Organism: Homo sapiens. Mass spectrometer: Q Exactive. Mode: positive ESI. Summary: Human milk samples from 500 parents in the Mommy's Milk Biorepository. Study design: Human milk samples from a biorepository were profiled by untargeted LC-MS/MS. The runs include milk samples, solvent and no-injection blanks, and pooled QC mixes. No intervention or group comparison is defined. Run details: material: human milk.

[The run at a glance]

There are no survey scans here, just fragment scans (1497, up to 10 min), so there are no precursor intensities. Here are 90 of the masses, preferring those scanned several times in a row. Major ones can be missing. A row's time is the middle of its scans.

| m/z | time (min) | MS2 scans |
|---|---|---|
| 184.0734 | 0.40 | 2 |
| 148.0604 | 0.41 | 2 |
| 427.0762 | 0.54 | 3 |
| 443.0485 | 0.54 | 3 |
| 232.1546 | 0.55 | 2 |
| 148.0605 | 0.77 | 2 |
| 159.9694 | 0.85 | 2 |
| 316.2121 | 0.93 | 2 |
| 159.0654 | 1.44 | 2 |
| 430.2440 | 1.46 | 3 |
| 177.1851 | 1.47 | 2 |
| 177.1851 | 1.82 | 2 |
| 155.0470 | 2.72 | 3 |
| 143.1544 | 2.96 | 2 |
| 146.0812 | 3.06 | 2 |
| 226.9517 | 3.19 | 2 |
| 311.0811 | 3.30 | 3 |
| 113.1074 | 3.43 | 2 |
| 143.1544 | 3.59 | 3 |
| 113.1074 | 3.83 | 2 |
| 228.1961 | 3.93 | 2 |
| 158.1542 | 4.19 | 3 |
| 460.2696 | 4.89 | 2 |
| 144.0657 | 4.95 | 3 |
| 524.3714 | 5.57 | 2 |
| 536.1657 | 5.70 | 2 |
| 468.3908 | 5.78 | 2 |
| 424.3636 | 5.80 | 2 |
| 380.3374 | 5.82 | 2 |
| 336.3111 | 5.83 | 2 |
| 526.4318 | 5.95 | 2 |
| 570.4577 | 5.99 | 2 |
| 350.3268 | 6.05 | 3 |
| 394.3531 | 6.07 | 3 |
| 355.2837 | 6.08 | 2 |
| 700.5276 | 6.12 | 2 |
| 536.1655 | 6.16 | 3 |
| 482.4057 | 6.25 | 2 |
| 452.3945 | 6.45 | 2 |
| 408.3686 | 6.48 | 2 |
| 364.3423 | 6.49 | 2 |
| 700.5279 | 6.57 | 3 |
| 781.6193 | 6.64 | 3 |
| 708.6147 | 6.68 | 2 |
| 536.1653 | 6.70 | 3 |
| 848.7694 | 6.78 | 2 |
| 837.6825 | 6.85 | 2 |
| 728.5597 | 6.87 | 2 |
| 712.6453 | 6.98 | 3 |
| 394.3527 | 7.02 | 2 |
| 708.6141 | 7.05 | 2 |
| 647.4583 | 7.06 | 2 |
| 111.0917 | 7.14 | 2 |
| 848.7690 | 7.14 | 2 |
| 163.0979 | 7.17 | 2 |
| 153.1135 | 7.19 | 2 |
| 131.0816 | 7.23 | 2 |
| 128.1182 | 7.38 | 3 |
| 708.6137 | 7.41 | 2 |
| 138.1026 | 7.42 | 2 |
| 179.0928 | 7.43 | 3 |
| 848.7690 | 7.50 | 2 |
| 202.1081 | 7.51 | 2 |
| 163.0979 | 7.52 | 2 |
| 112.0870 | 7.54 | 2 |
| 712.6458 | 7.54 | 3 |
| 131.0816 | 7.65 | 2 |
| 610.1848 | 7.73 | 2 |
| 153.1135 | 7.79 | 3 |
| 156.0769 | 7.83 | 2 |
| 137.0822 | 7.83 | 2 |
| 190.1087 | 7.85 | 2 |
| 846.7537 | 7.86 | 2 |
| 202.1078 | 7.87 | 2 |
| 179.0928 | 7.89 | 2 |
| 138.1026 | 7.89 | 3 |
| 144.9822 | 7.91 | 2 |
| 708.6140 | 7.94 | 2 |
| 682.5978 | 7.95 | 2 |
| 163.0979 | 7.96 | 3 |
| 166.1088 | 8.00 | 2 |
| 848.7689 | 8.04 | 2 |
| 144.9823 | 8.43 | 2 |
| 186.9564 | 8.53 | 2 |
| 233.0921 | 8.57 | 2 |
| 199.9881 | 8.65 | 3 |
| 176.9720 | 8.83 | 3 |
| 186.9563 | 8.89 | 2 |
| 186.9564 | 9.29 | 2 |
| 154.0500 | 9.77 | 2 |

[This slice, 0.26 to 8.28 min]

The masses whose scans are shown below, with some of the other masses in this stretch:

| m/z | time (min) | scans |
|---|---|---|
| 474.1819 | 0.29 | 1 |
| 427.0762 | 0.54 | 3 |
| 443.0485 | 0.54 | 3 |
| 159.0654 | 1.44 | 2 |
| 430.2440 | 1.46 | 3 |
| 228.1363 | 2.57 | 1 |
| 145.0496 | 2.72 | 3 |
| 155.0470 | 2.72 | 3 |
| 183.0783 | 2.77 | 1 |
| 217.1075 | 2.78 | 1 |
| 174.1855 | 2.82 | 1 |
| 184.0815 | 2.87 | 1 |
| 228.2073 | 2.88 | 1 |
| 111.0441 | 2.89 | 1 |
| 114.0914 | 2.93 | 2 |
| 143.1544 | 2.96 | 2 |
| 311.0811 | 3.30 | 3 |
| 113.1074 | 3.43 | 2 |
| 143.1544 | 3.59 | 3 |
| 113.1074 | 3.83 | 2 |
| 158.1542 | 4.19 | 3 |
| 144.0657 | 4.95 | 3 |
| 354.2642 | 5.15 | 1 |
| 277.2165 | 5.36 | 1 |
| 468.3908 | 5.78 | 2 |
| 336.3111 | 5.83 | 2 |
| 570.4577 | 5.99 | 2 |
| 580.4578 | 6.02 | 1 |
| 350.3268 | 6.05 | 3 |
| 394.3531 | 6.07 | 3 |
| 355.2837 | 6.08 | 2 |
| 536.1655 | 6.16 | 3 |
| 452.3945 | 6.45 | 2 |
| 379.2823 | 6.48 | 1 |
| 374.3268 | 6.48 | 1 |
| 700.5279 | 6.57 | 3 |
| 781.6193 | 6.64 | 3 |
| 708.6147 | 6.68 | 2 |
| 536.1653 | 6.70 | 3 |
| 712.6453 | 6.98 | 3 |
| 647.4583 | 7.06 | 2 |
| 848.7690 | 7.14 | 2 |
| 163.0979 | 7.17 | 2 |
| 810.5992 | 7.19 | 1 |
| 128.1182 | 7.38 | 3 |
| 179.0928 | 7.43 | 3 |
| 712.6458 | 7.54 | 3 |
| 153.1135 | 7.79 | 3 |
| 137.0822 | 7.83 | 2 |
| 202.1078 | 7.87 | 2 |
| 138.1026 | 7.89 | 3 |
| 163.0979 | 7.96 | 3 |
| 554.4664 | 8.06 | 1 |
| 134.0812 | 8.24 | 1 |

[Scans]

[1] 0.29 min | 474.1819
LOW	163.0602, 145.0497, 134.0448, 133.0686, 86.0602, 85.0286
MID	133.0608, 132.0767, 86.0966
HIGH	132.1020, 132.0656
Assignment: Low-mass fragments fit 145.0497 C6H9O4+, 132.1020 C6H14NO2+, 132.0656 C5H10NO3+, 86.0966 C5H12N+, 86.0602 C4H8NO+.

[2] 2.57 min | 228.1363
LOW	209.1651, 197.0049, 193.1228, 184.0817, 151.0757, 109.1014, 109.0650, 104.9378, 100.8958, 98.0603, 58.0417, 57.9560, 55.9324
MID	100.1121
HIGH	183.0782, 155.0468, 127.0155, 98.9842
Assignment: Ion C8H23NO4P+, likely [M+NH4]+ of C8H19O4P; structure open. Estimated probability 0.95. Likely class: Organic phosphoric acids and derivatives.
Chance of each structure for C8H19O4P [M+NH4]+:
  40% butyl diethyl phosphate, CCCCOP(=O)(OCC)OCC
  3% diethyl 2-methylpropyl phosphate, CCOP(=O)(OCC)OCC(C)C
  57% not listed
Peaks:
  98.9842 H4O4P+ loss of C8H19N
  109.0650 C7H9O+
  109.1014 C8H13+
  127.0155 C2H8O4P+ loss of C6H15N
  155.0468 C4H12O4P+ loss of C4H11N
  183.0782 C6H16O4P+ loss of C2H7N

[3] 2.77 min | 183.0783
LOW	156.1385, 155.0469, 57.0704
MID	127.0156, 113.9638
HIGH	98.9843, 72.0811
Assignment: Likely Triethyl phosphate, CCOP(=O)(OCC)OCC (C6H15O4P, [M+H]+). Estimated probability 0.81. Likely class: Organic phosphoric acids and derivatives.
Chance of each structure for C6H15O4P [M+H]+:
  81% Triethyl phosphate, CCOP(=O)(OCC)OCC
  19% not listed
Peaks:
  57.0704 C4H9+ loss of C2H7O4P
  98.9843 H4O4P+ loss of C6H12
  127.0156 C2H8O4P+ loss of C4H8
  155.0469 C4H12O4P+ loss of C2H4

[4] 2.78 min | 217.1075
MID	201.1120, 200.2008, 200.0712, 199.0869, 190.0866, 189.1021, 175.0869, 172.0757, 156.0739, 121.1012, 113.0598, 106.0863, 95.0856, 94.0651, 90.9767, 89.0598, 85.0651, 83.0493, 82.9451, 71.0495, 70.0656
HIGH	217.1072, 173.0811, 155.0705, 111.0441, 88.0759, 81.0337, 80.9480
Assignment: Precursor loses C5H8O4 to 85.0651, C6H10O4 to 71.0495. Low-mass fragments fit 173.0811 C8H13O4+, 155.0705 C8H11O3+, 113.0598 C6H9O2+, 111.0441 C6H7O2+, 106.0863 C4H12NO2+, 95.0856 C7H11+, 94.0651 C6H8N+, 89.0598 C4H9O2+, 88.0759 C4H10NO+, 85.0651 C5H9O+, 83.0493 C5H7O+, 81.0337 C5H5O+, 71.0495 C4H7O+, 70.0656 C4H8N+.

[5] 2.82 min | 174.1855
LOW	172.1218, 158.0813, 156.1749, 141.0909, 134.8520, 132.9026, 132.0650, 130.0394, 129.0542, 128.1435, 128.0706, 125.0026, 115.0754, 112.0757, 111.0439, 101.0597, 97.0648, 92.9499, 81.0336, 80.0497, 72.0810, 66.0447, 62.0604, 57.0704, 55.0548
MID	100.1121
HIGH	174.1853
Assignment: Ion C10H24NO+, likely [M+H]+ of C10H23NO; structure open.

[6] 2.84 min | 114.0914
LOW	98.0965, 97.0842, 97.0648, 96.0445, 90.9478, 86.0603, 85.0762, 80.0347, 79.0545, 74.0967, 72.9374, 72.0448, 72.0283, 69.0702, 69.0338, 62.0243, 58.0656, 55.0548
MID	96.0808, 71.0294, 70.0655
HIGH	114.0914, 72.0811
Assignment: Ion C6H12NO+, likely [M+H]+ of C6H11NO; structure open. Estimated probability 0.87.
Chance of each structure for C6H11NO [M+H]+:
  8% 3-iminohexan-2-one, CCCC(=N)C(C)=O
  5% 2-Acetylpyrrolidine, CC(=O)C1CCCN1
  3% 5-iminohexan-2-one, CC(=N)CCC(C)=O
  84% not listed
Peaks:
  55.0548 C4H7+ loss of C2H5NO
  58.0656 C3H8N+ loss of C3H4O
  69.0338 C4H5O+ loss of C2H7N
  69.0702 C5H9+ loss of CH3NO
  70.0655 C4H8N+ loss of C2H4O
  72.0448 C3H6NO+ loss of C3H6
  72.0811 C4H10N+ loss of C2H2O
  79.0545 C6H7+ loss of H2O + NH3
  86.0603 C4H8NO+ loss of C2H4
  96.0808 C6H10N+ loss of H2O
  97.0648 C6H9O+ loss of NH3
  114.0914 precursor

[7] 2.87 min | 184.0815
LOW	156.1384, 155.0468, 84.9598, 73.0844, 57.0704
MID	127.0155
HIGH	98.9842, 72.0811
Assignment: Likely Triethyl phosphate, CCOP(=O)(OCC)OCC (C6H15O4P, [M+H]+). The selected precursor is its M+1 isotope peak. Estimated probability 0.75.

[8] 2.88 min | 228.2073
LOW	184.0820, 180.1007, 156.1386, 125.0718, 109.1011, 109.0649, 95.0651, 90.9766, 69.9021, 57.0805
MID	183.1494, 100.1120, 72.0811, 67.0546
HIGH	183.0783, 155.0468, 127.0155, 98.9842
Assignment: The ion is C12H26N3O+. This scan alone may not settle the call. Much of the strong signal is not assigned to this ion.

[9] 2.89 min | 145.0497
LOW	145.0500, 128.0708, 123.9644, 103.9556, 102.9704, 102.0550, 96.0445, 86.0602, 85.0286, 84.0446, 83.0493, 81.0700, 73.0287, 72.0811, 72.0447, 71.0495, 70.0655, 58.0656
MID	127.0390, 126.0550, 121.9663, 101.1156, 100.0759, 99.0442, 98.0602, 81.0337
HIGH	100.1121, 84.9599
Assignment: The ion is C6H9O4+. Much of the strong signal is not assigned to this ion.

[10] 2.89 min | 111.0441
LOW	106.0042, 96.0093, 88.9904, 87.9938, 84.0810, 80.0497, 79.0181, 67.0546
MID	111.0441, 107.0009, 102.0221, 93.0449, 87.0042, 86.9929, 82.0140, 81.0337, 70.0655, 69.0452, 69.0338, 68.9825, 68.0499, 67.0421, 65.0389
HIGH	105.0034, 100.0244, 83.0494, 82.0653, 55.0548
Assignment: Precursor loses CO to 83.0494, CH2O to 81.0337, C2H2O to 69.0338, CH2O2 to 65.0389. Low-mass fragments fit 83.0494 C5H7O+, 81.0337 C5H5O+, 79.0181 C5H3O+, 69.0452 C3H5N2+, 69.0338 C4H5O+, 67.0546 C5H7+, 65.0389 C5H5+.

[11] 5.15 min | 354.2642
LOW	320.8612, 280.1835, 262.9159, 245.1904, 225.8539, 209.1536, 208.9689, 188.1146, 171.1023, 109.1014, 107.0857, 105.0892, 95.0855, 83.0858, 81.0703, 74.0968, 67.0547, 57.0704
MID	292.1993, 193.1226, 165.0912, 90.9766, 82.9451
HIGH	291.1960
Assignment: Ion C20H36NO4+, likely [M+NH4]+ of C20H32O4; structure open. Estimated probability 0.91.
Peaks:
  57.0704 C4H9+
  67.0547 C5H7+
  81.0703 C6H9+
  83.0858 C6H11+
  95.0855 C7H11+
  107.0857 C8H11+
  109.1014 C8H13+
  165.0912 C10H13O2+ loss of C10H23NO2
  171.1023 C9H15O3+ loss of C11H21NO
  193.1226 C12H17O2+ loss of C8H19NO2
  209.1536 C13H21O2+ loss of C7H15NO2
  245.1904 C17H25O+
  291.1960 C18H27O3+

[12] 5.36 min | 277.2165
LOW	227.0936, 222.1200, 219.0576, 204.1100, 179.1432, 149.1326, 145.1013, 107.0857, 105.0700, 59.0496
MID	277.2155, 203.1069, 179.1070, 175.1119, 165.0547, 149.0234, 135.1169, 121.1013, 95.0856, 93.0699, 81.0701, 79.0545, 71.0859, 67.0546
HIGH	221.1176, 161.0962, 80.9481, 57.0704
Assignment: The ion is C18H29O2+. Estimated probability 1.00.
Peaks:
  57.0704 C4H9+
  59.0496 C3H7O+
  67.0546 C5H7+
  71.0859 C5H11+
  79.0545 C6H7+ loss of C12H22O2
  81.0701 C6H9+ loss of C12H20O2
  93.0699 C7H9+ loss of C11H20O2
  95.0856 C7H11+ loss of C11H18O2
  105.0700 C8H9+ loss of C10H20O2
  107.0857 C8H11+ loss of C10H18O2
  121.1013 C9H13+ loss of C9H16O2
  135.1169 C10H15+ loss of C8H14O2
  145.1013 C11H13+ loss of C7H16O2
  149.1326 C11H17+ loss of C7H12O2
  161.0962 C11H13O+ loss of C7H16O
  175.1119 C12H15O+ loss of C6H14O
  179.1070 C11H15O2+ loss of C7H14
  179.1432 C12H19O+ loss of C6H10O
  277.2155 precursor

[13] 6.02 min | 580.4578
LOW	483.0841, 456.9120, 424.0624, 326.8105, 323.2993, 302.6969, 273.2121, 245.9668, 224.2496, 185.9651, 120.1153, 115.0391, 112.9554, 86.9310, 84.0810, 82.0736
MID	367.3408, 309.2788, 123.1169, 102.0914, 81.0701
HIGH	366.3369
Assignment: Ion formula probably C34H62NO6+. Estimated probability 0.88.
Peaks:
  81.0701 C6H9+
  84.0810 C5H10N+
  102.0914 C5H12NO+
  115.0391 C5H7O3+
  123.1169 C9H15+
  309.2788 C20H37O2+
  366.3369 C23H44NO2+

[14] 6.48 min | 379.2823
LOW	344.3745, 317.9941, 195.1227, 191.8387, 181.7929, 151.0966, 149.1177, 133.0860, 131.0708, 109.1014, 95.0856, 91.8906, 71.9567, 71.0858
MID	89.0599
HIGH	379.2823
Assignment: Ion C21H40NaO4+, likely [M+Na]+ of C21H40O4; structure open. Estimated probability 0.95.
Peaks:
  71.0858 C5H11+
  95.0856 C7H11+
  109.1014 C8H13+
  131.0708 C6H11O3+
  149.1177 C7H17O3+
  151.0966 C6H15O4+
  379.2823 precursor

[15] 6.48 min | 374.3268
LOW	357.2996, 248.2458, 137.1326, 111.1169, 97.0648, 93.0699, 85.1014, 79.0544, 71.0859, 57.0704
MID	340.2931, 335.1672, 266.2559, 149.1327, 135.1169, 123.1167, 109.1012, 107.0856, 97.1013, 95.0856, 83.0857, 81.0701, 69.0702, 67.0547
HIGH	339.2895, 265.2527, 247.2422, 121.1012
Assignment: Elutes with scan 14, and the two masses fit one molecule, C21H40O4, as [M+Na]+ there and [M+NH4]+ here. [M+NH4]+ of C21H40O4. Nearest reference: MG 18:1; the fit is partial. The chain is known only by its carbons and double bonds.
Peaks:
  71.0859 C5H11+
  79.0544 C6H7+
  81.0701 C6H9+
  83.0857 C6H11+
  85.1014 C6H13+
  93.0699 C7H9+
  95.0856 C7H11+
  97.0648 C6H9O+
  97.1013 C7H13+
  107.0856 C8H11+
  109.1012 C8H13+
  111.1169 C8H15+
  121.1012 C9H13+
  123.1167 C9H15+
  135.1169 C10H15+
  137.1326 C10H17+
  149.1327 C11H17+
  247.2422 C18H31+
  265.2527 C18H33O+
  339.2895 C21H39O3+ loss of H2O + NH3

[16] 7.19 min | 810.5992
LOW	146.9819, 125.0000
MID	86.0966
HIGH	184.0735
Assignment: Ion C46H85NO8P+, likely [M+H]+ of C46H84NO8P; structure open. Estimated probability 0.93. Likely class: Glycerophospholipids.
Peaks:
  86.0966 C5H12N+
  125.0000 C2H6O4P+
  184.0735 C5H15NO4P+

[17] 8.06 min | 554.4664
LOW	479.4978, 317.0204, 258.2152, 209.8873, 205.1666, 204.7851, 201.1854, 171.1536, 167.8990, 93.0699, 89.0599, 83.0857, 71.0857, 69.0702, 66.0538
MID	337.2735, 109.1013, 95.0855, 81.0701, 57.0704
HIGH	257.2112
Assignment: Low-mass fragments fit 109.1013 C8H13+, 95.0855 C7H11+, 93.0699 C7H9+, 89.0599 C4H9O2+, 83.0857 C6H11+, 81.0701 C6H9+, 71.0857 C5H11+, 69.0702 C5H9+.

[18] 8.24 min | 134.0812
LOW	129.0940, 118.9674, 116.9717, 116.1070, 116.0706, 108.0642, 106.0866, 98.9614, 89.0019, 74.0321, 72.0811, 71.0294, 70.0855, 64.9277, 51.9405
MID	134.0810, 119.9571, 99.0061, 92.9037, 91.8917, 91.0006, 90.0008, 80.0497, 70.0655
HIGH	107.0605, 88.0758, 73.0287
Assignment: Ion formula probably C5H12NO3+. The call may need more than this one scan. Estimated probability 0.84.
Peaks:
  70.0655 C4H8N+ loss of CH2O2 + H2O
  72.0811 C4H10N+ loss of CH2O3
  73.0287 C3H5O2+ loss of C2H7NO
  80.0497 C5H6N+ loss of 3 H2O
  88.0758 C4H10NO+ loss of CH2O2
  106.0866 C4H12NO2+ loss of CO
  116.0706 C5H10NO2+ loss of H2O
  134.0810 precursor

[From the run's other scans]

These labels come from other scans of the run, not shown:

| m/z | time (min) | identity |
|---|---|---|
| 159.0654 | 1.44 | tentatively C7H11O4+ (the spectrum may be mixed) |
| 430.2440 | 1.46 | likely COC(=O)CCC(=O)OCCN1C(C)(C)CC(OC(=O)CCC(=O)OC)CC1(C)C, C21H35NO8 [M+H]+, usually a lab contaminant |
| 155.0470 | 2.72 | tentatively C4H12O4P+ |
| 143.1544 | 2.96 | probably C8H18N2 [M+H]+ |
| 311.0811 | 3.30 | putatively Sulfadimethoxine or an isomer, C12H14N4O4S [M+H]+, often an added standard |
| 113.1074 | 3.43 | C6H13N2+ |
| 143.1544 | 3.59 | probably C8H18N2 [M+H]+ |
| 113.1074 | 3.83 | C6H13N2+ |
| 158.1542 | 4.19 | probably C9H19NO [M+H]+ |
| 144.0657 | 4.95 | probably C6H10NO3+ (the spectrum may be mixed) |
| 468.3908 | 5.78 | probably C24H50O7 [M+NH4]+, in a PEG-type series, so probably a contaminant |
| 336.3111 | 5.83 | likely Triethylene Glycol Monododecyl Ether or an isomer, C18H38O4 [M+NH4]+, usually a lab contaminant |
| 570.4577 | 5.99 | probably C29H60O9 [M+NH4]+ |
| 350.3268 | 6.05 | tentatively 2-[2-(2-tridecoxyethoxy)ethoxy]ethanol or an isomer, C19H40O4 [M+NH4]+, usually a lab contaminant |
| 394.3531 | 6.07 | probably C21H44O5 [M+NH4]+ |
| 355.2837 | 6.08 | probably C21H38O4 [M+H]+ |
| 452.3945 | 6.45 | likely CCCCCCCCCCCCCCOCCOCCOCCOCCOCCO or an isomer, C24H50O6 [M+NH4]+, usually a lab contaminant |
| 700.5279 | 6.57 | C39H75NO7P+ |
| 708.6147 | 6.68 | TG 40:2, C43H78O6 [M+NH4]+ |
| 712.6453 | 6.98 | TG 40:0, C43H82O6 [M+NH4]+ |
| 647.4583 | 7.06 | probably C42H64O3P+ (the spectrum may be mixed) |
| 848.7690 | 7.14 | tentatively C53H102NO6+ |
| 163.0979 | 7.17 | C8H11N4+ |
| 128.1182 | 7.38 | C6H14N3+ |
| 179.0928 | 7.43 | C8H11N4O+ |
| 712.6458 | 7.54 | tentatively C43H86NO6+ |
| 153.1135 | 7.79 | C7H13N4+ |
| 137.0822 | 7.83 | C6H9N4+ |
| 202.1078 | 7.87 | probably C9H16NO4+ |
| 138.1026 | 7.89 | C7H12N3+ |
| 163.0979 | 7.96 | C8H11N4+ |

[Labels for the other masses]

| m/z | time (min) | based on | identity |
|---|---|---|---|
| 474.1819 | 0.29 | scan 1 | no label |
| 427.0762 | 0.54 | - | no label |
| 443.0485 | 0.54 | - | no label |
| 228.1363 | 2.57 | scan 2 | probably C8H19O4P [M+NH4]+ |
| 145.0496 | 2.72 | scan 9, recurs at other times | probably C6H9O4+ (the spectrum may be mixed) (perhaps background, or a peak's tail) |
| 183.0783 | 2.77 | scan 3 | likely Triethyl phosphate, C6H15O4P [M+H]+, usually a lab contaminant |
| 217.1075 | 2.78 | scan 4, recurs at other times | no label (perhaps background, or a peak's tail) |
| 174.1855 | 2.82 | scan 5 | probably C10H23NO [M+H]+ |
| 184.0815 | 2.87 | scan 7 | perhaps an isotope peak of C6H16O4P+ |
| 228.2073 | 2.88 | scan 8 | probably C12H26N3O+ (the spectrum may be mixed) |
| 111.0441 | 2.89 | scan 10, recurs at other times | no label (perhaps background, or a peak's tail) |
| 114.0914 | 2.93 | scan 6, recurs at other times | probably C6H11NO [M+H]+ (perhaps background, or a peak's tail) |
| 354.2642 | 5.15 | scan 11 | probably C20H32O4 [M+NH4]+ |
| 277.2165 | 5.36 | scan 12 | C18H29O2+ |
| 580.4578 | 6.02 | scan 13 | tentatively C34H62NO6+ |
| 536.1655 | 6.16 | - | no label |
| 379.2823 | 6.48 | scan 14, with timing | probably [M+Na]+ of the molecule that gives 374.3268 (tentatively MG 18:1 or an isomer) |
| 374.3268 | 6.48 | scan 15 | tentatively MG 18:1 or an isomer, C21H40O4 [M+NH4]+ |
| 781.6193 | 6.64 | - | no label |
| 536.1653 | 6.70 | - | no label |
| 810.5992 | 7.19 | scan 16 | probably C46H84NO8P [M+H]+ |
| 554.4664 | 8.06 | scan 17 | no label |
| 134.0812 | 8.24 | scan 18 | tentatively C5H12NO3+ |

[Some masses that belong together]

- At 6.48 min, 2 masses probably come from one molecule, tentatively MG 18:1 or an isomer (C21H40O4): 374.3268 [M+NH4]+ and 379.2823 [M+Na]+.